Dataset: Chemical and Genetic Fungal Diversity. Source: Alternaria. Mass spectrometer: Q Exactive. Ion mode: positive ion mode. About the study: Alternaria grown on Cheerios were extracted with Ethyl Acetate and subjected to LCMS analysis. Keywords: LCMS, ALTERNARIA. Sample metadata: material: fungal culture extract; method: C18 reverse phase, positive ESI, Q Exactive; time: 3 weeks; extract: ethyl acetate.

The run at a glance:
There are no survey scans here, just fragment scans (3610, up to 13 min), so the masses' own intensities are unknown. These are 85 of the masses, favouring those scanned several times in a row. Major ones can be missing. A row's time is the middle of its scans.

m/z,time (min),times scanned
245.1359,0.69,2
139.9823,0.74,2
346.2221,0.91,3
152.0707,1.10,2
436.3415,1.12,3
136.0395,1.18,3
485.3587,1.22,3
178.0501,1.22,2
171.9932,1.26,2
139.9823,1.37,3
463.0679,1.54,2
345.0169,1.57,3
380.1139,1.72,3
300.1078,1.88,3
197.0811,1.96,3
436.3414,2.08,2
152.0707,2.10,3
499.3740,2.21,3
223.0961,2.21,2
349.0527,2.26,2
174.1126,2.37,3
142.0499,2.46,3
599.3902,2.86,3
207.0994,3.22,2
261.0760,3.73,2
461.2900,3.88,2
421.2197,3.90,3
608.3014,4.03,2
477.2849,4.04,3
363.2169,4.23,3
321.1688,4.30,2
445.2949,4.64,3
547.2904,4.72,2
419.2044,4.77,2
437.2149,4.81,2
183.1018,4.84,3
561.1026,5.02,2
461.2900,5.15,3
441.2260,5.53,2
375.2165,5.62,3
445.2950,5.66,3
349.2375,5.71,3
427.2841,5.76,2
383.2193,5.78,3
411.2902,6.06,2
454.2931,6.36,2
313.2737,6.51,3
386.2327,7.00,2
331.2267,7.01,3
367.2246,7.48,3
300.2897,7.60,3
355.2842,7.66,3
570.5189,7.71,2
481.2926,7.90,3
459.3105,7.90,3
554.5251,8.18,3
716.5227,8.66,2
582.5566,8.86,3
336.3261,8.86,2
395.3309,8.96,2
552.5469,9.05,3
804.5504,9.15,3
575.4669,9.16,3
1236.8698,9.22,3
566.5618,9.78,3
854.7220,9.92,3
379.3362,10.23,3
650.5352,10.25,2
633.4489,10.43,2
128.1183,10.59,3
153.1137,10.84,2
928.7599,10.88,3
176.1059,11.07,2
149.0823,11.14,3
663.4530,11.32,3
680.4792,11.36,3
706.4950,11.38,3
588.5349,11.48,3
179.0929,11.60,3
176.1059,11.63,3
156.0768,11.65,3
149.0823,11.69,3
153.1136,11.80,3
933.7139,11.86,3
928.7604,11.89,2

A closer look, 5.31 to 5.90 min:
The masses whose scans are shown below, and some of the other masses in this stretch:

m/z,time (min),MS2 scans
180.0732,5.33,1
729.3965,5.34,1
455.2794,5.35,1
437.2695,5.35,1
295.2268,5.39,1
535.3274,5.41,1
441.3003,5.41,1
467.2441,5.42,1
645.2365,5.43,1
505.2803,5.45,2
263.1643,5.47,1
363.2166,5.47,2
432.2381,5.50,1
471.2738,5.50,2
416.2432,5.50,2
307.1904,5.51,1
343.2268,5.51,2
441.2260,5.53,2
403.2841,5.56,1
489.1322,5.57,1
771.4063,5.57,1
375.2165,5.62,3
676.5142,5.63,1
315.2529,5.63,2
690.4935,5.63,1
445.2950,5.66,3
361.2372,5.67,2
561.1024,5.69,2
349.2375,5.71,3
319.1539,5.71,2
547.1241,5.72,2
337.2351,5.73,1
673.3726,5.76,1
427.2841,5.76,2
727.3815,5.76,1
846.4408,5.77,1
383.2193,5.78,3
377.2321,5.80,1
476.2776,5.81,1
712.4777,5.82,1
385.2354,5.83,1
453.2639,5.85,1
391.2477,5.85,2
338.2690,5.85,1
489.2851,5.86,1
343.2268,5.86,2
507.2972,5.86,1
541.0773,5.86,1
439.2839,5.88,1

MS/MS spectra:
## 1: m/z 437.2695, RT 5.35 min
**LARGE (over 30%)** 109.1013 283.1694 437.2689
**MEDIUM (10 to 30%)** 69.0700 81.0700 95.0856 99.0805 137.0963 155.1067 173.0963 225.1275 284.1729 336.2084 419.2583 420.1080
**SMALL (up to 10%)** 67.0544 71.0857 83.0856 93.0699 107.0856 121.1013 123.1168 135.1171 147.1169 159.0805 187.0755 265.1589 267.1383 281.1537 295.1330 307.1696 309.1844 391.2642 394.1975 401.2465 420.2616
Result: Best ion formula, uncertain: C28H37O4+. Another ion of the same compound would help confirm this.
Fragment ions: 437.2689 = precursor; 419.2583 = C28H35O3+ (H2O lost); 401.2465 = C28H33O2+ (2 H2O lost); 391.2642 = C27H35O2+ (CH2O2 lost); 336.2084 = C23H28O2+•; 309.1844 = C21H25O2+; 307.1696 = C21H23O2+; 295.1330 = C19H19O3+; 283.1694 = C19H23O2+; 281.1537 = C19H21O2+; 267.1383 = C18H19O2+; 265.1589 = C19H21O+; 225.1275 = C16H17O+; 187.0755 = C12H11O2+; 173.0963 = C12H13O+; 159.0805 = C11H11O+; 155.1067 = C9H15O2+; 147.1169 = C11H15+; 137.0963 = C9H13O+; 135.1171 = C10H15+; 123.1168 = C9H15+; 109.1013 = C8H13+; 107.0856 = C8H11+; 99.0805 = C6H11O+; 95.0856 = C7H11+; 93.0699 = C7H9+; 83.0856 = C6H11+; 81.0700 = C6H9+; 71.0857 = C5H11+; 69.0700 = C5H9+; 67.0544 = C5H7+

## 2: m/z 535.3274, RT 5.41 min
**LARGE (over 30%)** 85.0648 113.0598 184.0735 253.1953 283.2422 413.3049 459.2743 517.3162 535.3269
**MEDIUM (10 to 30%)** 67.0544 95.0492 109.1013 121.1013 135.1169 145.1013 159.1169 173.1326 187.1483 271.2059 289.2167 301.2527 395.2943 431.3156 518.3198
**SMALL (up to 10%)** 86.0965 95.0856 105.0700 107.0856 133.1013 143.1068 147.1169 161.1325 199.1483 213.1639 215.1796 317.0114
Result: Neutral losses: H2O to 517.3162. Formula candidates: C30H47O8+, score 0.86; C31H43N4O4+, score 0.11. Under C30H47O8+: assigned ions: 517.3162 C30H45O7+, 459.2743 C27H39O6+, 431.3156 C27H43O4+, 413.3049 C27H41O3+, 395.2943 C27H39O2+, 301.2527 C21H33O+, 289.2167 C19H29O2+, 283.2422 C21H31+, 271.2059 C19H27O+, 253.1953 C19H25+, 215.1796 C16H23+, 213.1639 C16H21+, 199.1483 C15H19+, 187.1483 C14H19+, 173.1326 C13H17+, 161.1325 C12H17+, 159.1169 C12H15+, 147.1169 C11H15+, 145.1013 C11H13+, 143.1068 C8H15O2+, 135.1169 C10H15+, 133.1013 C10H13+, 113.0598 C6H9O2+, 109.1013 C8H13+, 107.0856 C8H11+, 105.0700 C8H9+, 95.0856 C7H11+, 95.0492 C6H7O+, 85.0648 C5H9O+, 67.0544 C5H7+. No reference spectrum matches.

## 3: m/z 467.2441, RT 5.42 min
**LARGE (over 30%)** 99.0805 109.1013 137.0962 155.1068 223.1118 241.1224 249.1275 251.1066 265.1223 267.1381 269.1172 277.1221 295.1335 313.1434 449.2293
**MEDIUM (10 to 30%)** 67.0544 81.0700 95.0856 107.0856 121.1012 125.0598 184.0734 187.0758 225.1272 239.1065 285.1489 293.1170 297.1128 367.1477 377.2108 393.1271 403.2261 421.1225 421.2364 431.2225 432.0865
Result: Best ion formula, uncertain: C28H35O6+.
Fragment ions: 431.2225 = C28H31O4+ (2 H2O lost); 421.2364 = C27H33O4+ (CH2O2 lost); 403.2261 = C27H31O3+ (CH2O2 + H2O lost); 377.2108 = C25H29O3+ (C3H6O3 lost); 313.1434 = C19H21O4+; 297.1128 = C18H17O4+; 295.1335 = C19H19O3+; 293.1170 = C19H17O3+; 285.1489 = C18H21O3+; 277.1221 = C19H17O2+; 269.1172 = C17H17O3+; 267.1381 = C18H19O2+; 265.1223 = C18H17O2+; 251.1066 = C17H15O2+; 249.1275 = C18H17O+; 241.1224 = C16H17O2+; 239.1065 = C16H15O2+; 225.1272 = C16H17O+; 223.1118 = C16H15O+; 187.0758 = C12H11O2+; 155.1068 = C9H15O2+; 137.0962 = C9H13O+; 125.0598 = C7H9O2+; 109.1013 = C8H13+; 107.0856 = C8H11+; 99.0805 = C6H11O+; 95.0856 = C7H11+; 81.0700 = C6H9+; 67.0544 = C5H7+

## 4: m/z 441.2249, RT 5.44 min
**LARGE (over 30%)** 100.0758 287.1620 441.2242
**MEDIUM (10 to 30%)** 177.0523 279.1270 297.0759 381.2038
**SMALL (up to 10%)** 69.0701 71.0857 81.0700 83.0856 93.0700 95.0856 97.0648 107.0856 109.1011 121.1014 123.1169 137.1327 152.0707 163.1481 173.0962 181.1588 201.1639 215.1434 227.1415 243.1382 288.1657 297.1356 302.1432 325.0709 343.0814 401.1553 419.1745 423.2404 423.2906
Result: Ion C24H34NaO6+, likely [M+Na]+ of C24H34O6; structure open.
Fragment ions: 441.2242 = precursor; 381.2038 = C22H30NaO4+ (C2H4O2 lost); 287.1620 = C16H24NaO3+; 243.1382 = C16H19O2+; 227.1415 = C14H20NaO+; 215.1434 = C15H19O+; 201.1639 = C15H21+; 181.1588 = C12H21O+; 177.0523 = C8H10NaO3+; 173.0962 = C12H13O+; 163.1481 = C12H19+; 137.1327 = C10H17+; 123.1169 = C9H15+; 109.1011 = C8H13+; 107.0856 = C8H11+; 97.0648 = C6H9O+; 95.0856 = C7H11+; 93.0700 = C7H9+; 83.0856 = C6H11+; 81.0700 = C6H9+; 71.0857 = C5H11+; 69.0701 = C5H9+

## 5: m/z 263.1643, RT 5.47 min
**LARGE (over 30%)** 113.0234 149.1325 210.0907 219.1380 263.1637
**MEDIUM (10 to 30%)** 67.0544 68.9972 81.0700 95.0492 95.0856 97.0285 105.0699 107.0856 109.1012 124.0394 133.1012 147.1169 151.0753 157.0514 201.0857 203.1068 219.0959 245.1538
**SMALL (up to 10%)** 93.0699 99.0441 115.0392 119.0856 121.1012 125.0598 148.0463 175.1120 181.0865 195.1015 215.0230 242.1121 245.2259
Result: Ion C16H23O3+, likely [M+H]+ of C16H22O3; structure open.
Fragment ions: 263.1637 = precursor; 245.1538 = C16H21O2+ (H2O lost); 219.1380 = C14H19O2+ (C2H4O lost); 203.1068 = C13H15O2+ (C3H8O lost); 195.1015 = C11H15O3+ (C5H8 lost); 181.0865 = C10H13O3+ (C6H10 lost); 175.1120 = C12H15O+ (C4H8O2 lost); 151.0753 = C9H11O2+; 149.1325 = C11H17+; 147.1169 = C11H15+; 133.1012 = C10H13+; 125.0598 = C7H9O2+; 119.0856 = C9H11+; 115.0392 = C5H7O3+; 113.0234 = C5H5O3+; 109.1012 = C8H13+; 107.0856 = C8H11+; 105.0699 = C8H9+; 99.0441 = C5H7O2+; 97.0285 = C5H5O2+; 95.0856 = C7H11+; 95.0492 = C6H7O+; 93.0699 = C7H9+; 81.0700 = C6H9+; 68.9972 = C3HO2+; 67.0544 = C5H7+

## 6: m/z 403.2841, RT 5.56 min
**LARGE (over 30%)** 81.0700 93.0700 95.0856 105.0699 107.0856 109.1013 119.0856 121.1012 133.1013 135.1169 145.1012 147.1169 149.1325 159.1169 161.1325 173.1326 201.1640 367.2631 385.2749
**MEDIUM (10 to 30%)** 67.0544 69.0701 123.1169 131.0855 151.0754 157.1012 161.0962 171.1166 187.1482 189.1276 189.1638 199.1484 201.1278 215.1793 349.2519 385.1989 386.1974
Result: Formula C25H38O4, ion [M+H]+. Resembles terpestacin (CC1=CCC2(C)C(=O)C(=O)C(=C(C)CO)C2CCC(C)C(O)CCC(C)=CCC1) but not peak for peak; possibly an isomer.
Fragment ions: 385.2749 = C25H37O3+ (H2O lost); 367.2631 = C25H35O2+ (2 H2O lost); 201.1278 = C14H17O+; 199.1484 = C15H19+; 189.1276 = C13H17O+; 173.1326 = C13H17+; 171.1166 = C13H15+; 161.1325 = C12H17+; 161.0962 = C11H13O+; 159.1169 = C12H15+; 157.1012 = C12H13+; 151.0754 = C9H11O2+; 149.1325 = C11H17+; 147.1169 = C11H15+; 145.1012 = C11H13+; 135.1169 = C10H15+; 133.1013 = C10H13+; 131.0855 = C10H11+; 123.1169 = C9H15+; 119.0856 = C9H11+; 109.1013 = C8H13+; 107.0856 = C8H11+; 105.0699 = C8H9+; 95.0856 = C7H11+; 93.0700 = C7H9+; 81.0700 = C6H9+

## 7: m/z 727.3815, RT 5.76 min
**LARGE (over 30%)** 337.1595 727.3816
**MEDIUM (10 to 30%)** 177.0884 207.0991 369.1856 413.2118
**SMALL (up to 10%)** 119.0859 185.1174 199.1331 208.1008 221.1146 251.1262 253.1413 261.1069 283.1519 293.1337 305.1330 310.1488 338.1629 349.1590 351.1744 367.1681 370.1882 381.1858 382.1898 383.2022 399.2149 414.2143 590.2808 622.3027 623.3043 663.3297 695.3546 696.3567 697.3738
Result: Best ion formula, uncertain: C27H52N12NaO10+.
Ranked candidates for C27H52N12O10 [M+Na]+: COCN(COC)c1nc(N(COC)COC)nc(N(COC)CN(COC)c2nc(N(COC)COC)nc(N(COC)COC)n2)n1 (46%); other (54%)
Fragment ions: 727.3816 = precursor; 695.3546 = C26H48N12NaO9+ (CH4O lost); 622.3027 = C23H41N11NaO8+; 261.1069 = C9H14N6NaO2+; 199.1331 = C11H19O3+; 185.1174 = C10H17O3+

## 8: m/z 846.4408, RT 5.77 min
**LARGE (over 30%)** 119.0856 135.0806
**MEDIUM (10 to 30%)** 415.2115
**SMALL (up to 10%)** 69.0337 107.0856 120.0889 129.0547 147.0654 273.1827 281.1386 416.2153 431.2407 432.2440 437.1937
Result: [2M+NH4]+ of C24H30O6; a weak lead is Dimethyldibenzylidene sorbitol, Cc1ccc(C2OC3COC(c4ccc(C)c(C)c4)OC3C(C(O)CO)O2)cc1C or something close to it. Another ion of the same compound would help confirm this.
Fragment ions: 415.2115 = C24H31O6+; 281.1386 = C15H21O5+; 135.0806 = C9H11O+; 119.0856 = C9H11+

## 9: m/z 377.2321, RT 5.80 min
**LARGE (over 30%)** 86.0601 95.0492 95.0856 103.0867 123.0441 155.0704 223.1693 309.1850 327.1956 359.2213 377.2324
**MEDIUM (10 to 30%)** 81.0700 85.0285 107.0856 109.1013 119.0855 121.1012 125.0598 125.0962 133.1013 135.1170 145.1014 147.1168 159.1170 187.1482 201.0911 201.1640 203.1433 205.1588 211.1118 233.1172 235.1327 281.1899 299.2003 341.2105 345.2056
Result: Ion C22H33O5+, likely [M+H]+ of C22H32O5; structure open. Class: Prenol lipids.
Fragment ions: 377.2324 = precursor; 359.2213 = C22H31O4+ (H2O lost); 345.2056 = C21H29O4+ (CH4O lost); 341.2105 = C22H29O3+ (2 H2O lost); 327.1956 = C21H27O3+; 309.1850 = C21H25O2+; 299.2003 = C20H27O2+ (C2H6O3 lost); 281.1899 = C20H25O+; 235.1327 = C14H19O3+; 233.1172 = C14H17O3+; 223.1693 = C14H23O2+; 205.1588 = C14H21O+; 203.1433 = C14H19O+; 201.1640 = C15H21+; 201.0911 = C13H13O2+; 187.1482 = C14H19+; 159.1170 = C12H15+; 155.0704 = C8H11O3+; 147.1168 = C11H15+; 145.1014 = C11H13+; 135.1170 = C10H15+; 133.1013 = C10H13+; 125.0962 = C8H13O+; 125.0598 = C7H9O2+; 123.0441 = C7H7O2+; 119.0855 = C9H11+; 109.1013 = C8H13+; 107.0856 = C8H11+; 95.0856 = C7H11+; 95.0492 = C6H7O+; 85.0285 = C4H5O2+; 81.0700 = C6H9+

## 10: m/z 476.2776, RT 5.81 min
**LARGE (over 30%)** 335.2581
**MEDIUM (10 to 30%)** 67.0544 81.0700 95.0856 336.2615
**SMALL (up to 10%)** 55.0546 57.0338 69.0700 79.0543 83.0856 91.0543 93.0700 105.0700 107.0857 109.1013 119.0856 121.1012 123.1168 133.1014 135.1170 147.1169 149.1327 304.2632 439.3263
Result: Lipid: LPE 18:3 (C23H42NO7P, [M+H]+).
Fragment ions: 335.2581 = C21H35O3+; 304.2632 = C20H34NO+; 123.1168 = C9H15+; 119.0856 = C9H11+; 109.1013 = C8H13+; 107.0857 = C8H11+; 95.0856 = C7H11+; 93.0700 = C7H9+; 81.0700 = C6H9+; 79.0543 = C6H7+; 69.0700 = C5H9+; 67.0544 = C5H7+; 57.0338 = C3H5O+

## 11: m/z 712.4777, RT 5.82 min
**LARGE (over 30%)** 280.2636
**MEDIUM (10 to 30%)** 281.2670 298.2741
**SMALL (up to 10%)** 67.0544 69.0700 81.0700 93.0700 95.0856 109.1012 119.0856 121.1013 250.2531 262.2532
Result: By mass alone: 119.0856 C9H11+. Formula candidates: C42H66NO8+, score 0.45. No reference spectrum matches.

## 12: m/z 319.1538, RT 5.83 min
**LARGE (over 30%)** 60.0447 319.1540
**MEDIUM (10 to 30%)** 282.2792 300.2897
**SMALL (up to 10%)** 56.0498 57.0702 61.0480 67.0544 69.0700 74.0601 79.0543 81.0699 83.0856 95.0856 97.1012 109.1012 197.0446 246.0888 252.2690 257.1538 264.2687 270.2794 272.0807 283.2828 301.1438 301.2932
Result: Best ion formula, uncertain: C18H23O5+. A better scan would help confirm this. Much of the strong signal is not assigned to this ion.

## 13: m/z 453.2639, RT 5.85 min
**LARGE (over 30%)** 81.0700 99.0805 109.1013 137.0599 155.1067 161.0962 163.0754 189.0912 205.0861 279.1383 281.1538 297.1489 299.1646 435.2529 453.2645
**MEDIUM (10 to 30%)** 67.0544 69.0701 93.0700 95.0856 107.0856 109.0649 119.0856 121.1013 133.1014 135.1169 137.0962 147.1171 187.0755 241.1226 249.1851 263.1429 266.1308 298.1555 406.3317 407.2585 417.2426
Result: Composition C28H37O5+; not identified further.
Fragment ions: 453.2645 = precursor; 435.2529 = C28H35O4+ (H2O lost); 417.2426 = C28H33O3+ (2 H2O lost); 407.2585 = C27H35O3+ (CH2O2 lost); 299.1646 = C19H23O3+; 297.1489 = C19H21O3+; 281.1538 = C19H21O2+; 279.1383 = C19H19O2+; 266.1308 = C18H18O2+•; 263.1429 = C19H19O+; 249.1851 = C16H25O2+; 241.1226 = C16H17O2+; 205.0861 = C12H13O3+; 189.0912 = C12H13O2+; 187.0755 = C12H11O2+; 163.0754 = C10H11O2+; 161.0962 = C11H13O+; 155.1067 = C9H15O2+; 147.1171 = C11H15+; 137.0962 = C9H13O+; 137.0599 = C8H9O2+; 135.1169 = C10H15+; 133.1014 = C10H13+; 119.0856 = C9H11+; 109.1013 = C8H13+; 109.0649 = C7H9O+; 107.0856 = C8H11+; 99.0805 = C6H11O+; 95.0856 = C7H11+; 93.0700 = C7H9+; 81.0700 = C6H9+; 69.0701 = C5H9+; 67.0544 = C5H7+

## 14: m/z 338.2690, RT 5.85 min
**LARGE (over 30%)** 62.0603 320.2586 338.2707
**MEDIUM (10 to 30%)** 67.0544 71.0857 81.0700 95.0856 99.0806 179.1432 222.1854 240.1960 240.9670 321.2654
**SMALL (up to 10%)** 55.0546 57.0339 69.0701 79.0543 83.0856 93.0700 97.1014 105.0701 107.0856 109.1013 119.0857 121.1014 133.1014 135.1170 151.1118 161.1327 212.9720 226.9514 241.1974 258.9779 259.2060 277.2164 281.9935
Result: Likely the lipid NAE 18:3;O (C20H35NO3, [M+H]+).
Fragment ions: 338.2707 = precursor; 321.2654 = C20H35NO2+•; 320.2586 = C20H34NO2+ (H2O lost); 277.2164 = C18H29O2+ (C2H7NO lost); 240.1960 = C14H26NO2+ (C6H10O lost); 222.1854 = C14H24NO+; 179.1432 = C12H19O+; 161.1327 = C12H17+; 151.1118 = C10H15O+; 135.1170 = C10H15+; 133.1014 = C10H13+; 119.0857 = C9H11+; 109.1013 = C8H13+; 107.0856 = C8H11+; 99.0806 = C6H11O+; 95.0856 = C7H11+; 93.0700 = C7H9+; 83.0856 = C6H11+; 81.0700 = C6H9+; 79.0543 = C6H7+; 71.0857 = C5H11+; 69.0701 = C5H9+; 67.0544 = C5H7+; 62.0603 = C2H8NO+; 57.0339 = C3H5O+; 55.0546 = C4H7+

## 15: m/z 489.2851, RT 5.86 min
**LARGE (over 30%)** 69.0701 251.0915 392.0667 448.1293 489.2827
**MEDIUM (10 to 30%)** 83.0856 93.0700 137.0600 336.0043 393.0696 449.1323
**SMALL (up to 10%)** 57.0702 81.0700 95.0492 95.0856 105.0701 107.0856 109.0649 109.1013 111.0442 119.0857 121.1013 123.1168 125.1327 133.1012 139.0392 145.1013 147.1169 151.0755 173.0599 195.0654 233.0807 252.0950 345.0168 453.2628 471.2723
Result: Best ion formula, uncertain: C28H41O7+. Much of the strong signal is not assigned to this ion.

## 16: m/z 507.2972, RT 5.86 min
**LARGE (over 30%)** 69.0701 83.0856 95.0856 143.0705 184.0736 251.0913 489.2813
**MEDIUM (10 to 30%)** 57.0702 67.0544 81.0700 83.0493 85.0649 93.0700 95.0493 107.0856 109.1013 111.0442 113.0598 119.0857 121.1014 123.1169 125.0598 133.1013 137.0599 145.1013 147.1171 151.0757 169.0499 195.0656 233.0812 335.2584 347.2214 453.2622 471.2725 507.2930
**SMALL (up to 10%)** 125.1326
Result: By mass alone: 169.0499 C8H9O4+, 151.0757 C9H11O2+, 147.1171 C11H15+, 145.1013 C11H13+, 143.0705 C7H11O3+, 137.0599 C8H9O2+, 133.1013 C10H13+, 125.1326 C9H17+, 125.0598 C7H9O2+, 123.1169 C9H15+, 119.0857 C9H11+, 113.0598 C6H9O2+, 111.0442 C6H7O2+, 109.1013 C8H13+, 107.0856 C8H11+, 95.0856 C7H11+, 95.0493 C6H7O+, 93.0700 C7H9+, 85.0649 C5H9O+, 83.0856 C6H11+, 83.0493 C5H7O+, 81.0700 C6H9+, 69.0701 C5H9+, 67.0544 C5H7+, 57.0702 C4H9+. No confident formula. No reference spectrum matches.

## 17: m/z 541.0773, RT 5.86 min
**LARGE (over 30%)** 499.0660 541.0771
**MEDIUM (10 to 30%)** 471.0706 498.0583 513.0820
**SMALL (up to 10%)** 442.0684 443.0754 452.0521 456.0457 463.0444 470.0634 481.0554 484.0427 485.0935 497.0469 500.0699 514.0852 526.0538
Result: Ion C29H17O11+, likely [M+H]+ of C29H16O11; structure open.
Fragment ions: 541.0771 = precursor; 513.0820 = C28H17O10+ (CO lost); 499.0660 = C27H15O10+ (C2H2O lost); 498.0583 = C27H14O10+•; 471.0706 = C26H15O9+ (C3H2O2 lost); 443.0754 = C25H15O8+ (C4H2O3 lost)

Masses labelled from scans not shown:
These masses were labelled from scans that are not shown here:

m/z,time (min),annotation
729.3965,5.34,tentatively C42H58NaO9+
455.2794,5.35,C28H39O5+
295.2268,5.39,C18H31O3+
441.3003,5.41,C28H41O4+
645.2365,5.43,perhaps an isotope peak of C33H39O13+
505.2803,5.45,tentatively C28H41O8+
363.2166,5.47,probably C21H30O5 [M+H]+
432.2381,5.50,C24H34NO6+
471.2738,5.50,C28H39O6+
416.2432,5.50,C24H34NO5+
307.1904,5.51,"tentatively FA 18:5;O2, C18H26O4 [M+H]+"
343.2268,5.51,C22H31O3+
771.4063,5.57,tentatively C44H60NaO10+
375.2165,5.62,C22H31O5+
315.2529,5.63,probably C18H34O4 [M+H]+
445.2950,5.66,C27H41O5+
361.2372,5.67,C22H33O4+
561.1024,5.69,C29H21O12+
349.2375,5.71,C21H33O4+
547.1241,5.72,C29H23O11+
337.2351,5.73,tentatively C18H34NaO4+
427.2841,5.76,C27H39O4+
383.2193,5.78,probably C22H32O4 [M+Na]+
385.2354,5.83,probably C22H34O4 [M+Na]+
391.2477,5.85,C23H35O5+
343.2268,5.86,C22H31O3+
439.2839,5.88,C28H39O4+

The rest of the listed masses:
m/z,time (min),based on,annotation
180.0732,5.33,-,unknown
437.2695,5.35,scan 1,tentatively C28H37O4+
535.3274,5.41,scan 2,unknown
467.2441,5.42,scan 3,tentatively C28H35O6+
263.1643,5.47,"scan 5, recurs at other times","probably C16H22O3 [M+H]+ (perhaps background, or a peak's tail)"
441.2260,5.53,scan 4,probably C24H34O6 [M+Na]+
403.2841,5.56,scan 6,"tentatively terpestacin or an isomer, C25H38O4 [M+H]+"
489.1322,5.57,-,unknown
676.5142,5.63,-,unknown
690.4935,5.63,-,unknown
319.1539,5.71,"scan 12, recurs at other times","tentatively C18H23O5+ (the spectrum may be mixed) (perhaps background, or a peak's tail)"
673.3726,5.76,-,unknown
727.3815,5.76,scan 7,tentatively C27H52N12NaO10+
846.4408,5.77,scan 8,"tentatively Dimethyldibenzylidene sorbitol or an isomer, C24H30O6 [2M+NH4]+"
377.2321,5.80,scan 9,probably C22H32O5 [M+H]+
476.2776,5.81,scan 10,"LPE 18:3, C23H42NO7P [M+H]+"
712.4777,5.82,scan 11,unknown
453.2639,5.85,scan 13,C28H37O5+
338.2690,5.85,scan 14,"likely NAE 18:3;O, C20H35NO3 [M+H]+"
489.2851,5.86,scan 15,tentatively C28H41O7+ (the spectrum may be mixed)
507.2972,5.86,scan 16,unknown
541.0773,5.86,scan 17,probably C29H16O11 [M+H]+